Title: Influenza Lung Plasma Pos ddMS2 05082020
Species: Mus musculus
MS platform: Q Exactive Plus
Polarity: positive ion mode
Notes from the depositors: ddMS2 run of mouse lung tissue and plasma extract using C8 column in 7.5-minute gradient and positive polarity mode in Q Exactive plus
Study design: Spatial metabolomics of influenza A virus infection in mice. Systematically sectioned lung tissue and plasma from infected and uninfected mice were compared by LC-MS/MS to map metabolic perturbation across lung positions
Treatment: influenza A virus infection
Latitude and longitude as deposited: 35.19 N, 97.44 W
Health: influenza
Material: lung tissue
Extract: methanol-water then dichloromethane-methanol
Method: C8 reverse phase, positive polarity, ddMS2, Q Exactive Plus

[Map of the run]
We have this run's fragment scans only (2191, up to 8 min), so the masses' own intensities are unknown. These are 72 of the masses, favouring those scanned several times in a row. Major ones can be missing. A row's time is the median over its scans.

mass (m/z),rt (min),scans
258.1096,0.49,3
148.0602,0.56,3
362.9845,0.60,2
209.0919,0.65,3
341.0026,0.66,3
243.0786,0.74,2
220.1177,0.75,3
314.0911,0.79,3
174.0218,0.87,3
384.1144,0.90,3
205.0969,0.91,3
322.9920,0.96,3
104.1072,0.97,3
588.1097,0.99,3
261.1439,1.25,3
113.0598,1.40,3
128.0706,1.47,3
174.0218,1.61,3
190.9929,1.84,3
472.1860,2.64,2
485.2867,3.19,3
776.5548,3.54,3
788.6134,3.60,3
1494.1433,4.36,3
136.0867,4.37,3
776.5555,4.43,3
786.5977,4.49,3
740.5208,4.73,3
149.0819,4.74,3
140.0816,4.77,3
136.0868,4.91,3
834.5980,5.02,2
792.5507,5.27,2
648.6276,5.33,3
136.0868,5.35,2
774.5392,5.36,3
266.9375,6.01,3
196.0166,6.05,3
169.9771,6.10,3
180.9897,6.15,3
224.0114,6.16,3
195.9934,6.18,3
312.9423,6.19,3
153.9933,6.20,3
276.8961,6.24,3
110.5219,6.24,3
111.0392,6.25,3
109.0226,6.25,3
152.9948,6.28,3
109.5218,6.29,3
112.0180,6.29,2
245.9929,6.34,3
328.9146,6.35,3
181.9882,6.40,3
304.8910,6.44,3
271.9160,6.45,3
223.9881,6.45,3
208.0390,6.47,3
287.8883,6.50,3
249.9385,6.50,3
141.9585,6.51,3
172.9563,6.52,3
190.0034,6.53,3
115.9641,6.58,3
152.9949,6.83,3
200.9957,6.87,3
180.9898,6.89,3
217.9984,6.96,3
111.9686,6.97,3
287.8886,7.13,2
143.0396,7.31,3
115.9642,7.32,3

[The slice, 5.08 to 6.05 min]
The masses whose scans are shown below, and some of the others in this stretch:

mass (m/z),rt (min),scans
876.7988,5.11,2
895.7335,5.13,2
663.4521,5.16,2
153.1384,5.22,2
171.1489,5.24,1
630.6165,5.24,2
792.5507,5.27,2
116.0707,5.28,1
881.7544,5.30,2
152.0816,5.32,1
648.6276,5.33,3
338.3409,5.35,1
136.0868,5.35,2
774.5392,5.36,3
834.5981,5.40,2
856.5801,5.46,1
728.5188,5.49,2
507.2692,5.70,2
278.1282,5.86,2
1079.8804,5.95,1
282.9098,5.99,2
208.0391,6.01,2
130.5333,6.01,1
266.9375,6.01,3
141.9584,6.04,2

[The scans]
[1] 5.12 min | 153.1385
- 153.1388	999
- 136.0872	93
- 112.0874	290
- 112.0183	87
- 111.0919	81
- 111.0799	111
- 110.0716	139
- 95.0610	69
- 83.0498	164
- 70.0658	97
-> Ion formula probably C9H17N2+. This scan alone may not settle the call.

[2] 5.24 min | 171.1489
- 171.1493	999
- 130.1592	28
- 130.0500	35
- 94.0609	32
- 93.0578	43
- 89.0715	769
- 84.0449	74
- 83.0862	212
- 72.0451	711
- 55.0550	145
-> Ion C9H19N2O+, likely [M+H]+ of C9H18N2O; structure open.
Peak assignments:
55.0550 C4H7+
72.0451 C3H6NO+ (loss of C6H13N)
83.0862 C6H11+ (loss of C3H8N2O)
84.0449 C4H6NO+ (loss of C5H13N)
89.0715 C3H9N2O+ (loss of C6H10)
171.1493 C9H19N2O+ (precursor)
Candidates for C9H18N2O [M+H]+, with the chance of each:
3-Cyclohexyl-1,1-dimethylurea, CN(C)C(=O)NC1CCCCC1, p=0.27
not listed, p=0.73

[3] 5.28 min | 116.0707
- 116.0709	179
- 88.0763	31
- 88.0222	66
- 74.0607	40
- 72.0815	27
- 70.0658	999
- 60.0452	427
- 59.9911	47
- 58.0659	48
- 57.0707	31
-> Likely Proline, O=C(O)C1CCCN1 (C5H9NO2, [M+H]+).
Peak assignments:
58.0659 C3H8N+ (loss of C2H2O2)
60.0452 C2H6NO+ (loss of C3H4O)
70.0658 C4H8N+ pyrrolinium (proline/pyrrolidine immonium)
74.0607 C3H8NO+ (loss of C2H2O)
116.0709 C5H10NO2+ (precursor)
Candidates for C5H9NO2 [M+H]+, with the chance of each:
Proline, O=C(O)C1CCCN1, p=0.85
not listed, p=0.15

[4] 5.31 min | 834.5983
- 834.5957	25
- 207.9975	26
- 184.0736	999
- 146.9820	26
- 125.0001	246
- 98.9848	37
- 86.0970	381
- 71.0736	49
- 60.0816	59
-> Lipid PC 40:6 (C48H84NO8P, [M+H]+); chains and positions are not fixed.
Peak assignments:
60.0816 C3H10N+
86.0970 C5H12N+
125.0001 C2H6O4P+
184.0736 C5H15NO4P+
834.5957 C48H85NO8P+ (precursor)

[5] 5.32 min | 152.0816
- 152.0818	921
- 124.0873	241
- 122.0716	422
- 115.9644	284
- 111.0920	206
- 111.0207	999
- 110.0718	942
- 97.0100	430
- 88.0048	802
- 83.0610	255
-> Composition C7H10N3O+; not identified further. This scan alone may not settle the call.

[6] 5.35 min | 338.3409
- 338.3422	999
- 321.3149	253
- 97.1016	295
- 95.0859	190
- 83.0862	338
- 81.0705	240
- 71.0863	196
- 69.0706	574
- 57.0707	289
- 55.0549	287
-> Ion C22H44NO+, likely [M+H]+ of C22H43NO; structure open. This scan alone may not settle the call.
Peak assignments:
55.0549 C4H7+
57.0707 C4H9+
69.0706 C5H9+
71.0863 C5H11+
81.0705 C6H9+
83.0862 C6H11+
95.0859 C7H11+
97.1016 C7H13+
338.3422 C22H44NO+ (precursor)

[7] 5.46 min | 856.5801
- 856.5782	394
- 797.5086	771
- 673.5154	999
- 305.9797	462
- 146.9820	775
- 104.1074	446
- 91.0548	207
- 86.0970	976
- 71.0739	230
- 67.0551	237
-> Elutes with scan 4, and together they fit one molecule, C48H84NO8P, as [M+H]+ there and [M+Na]+ here. That would make the ion C48H84NNaO8P+.
Peak assignments:
67.0551 C5H7+
86.0970 C5H12N+
91.0548 C7H7+
104.1074 C5H14NO+
146.9820 C2H5NaO4P+
305.9797 C10H6NNaO7P+
856.5782 C48H84NNaO8P+ (precursor)

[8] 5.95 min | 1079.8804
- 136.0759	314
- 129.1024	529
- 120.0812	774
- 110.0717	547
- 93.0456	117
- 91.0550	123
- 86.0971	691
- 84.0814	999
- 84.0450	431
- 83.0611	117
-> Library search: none. No confident formula. Small ions: 120.0812 C8H10N+, 110.0717 C5H8N3+, 93.0456 C5H5N2+, 91.0550 C7H7+, 86.0971 C5H12N+, 84.0814 C5H10N+, 84.0450 C4H6NO+, 83.0611 C4H7N2+.

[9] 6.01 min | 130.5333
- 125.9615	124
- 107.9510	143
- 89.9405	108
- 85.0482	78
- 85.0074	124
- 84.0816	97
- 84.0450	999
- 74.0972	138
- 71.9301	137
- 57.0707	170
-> Reads as inorganic or metal-containing ion. This scan alone may not settle the call.

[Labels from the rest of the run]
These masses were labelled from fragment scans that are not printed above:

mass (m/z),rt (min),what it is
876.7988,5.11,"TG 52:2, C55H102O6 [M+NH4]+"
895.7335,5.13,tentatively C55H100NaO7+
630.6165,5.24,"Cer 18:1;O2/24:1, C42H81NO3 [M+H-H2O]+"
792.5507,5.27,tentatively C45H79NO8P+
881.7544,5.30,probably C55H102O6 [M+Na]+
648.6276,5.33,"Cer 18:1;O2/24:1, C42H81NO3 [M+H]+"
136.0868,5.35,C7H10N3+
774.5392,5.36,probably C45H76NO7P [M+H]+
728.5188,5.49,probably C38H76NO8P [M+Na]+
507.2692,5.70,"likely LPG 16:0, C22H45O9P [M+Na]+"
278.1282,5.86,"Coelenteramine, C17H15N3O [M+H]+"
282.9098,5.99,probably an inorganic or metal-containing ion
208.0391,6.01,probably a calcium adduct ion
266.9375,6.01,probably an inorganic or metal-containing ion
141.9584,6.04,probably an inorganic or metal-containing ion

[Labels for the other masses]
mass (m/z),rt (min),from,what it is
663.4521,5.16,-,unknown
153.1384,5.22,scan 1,tentatively C9H17N2+
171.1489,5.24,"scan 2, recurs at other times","probably C9H18N2O [M+H]+ (perhaps background, or a peak's tail)"
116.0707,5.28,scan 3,"likely Proline, C5H9NO2 [M+H]+"
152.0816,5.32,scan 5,probably C7H10N3O+
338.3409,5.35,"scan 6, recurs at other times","probably C22H43NO [M+H]+ (perhaps background, or a peak's tail)"
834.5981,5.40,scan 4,"PC 40:6, C48H84NO8P [M+H]+"
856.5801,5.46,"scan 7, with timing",probably [M+Na]+ of the molecule that gives 834.5981 (PC 40:6)
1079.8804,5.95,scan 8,unknown
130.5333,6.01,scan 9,probably an inorganic or metal-containing ion

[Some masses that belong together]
- At 5.40 min, 2 masses probably come from one molecule, PC 40:6 (C48H84NO8P): 834.5981 [M+H]+ and 856.5801 [M+Na]+.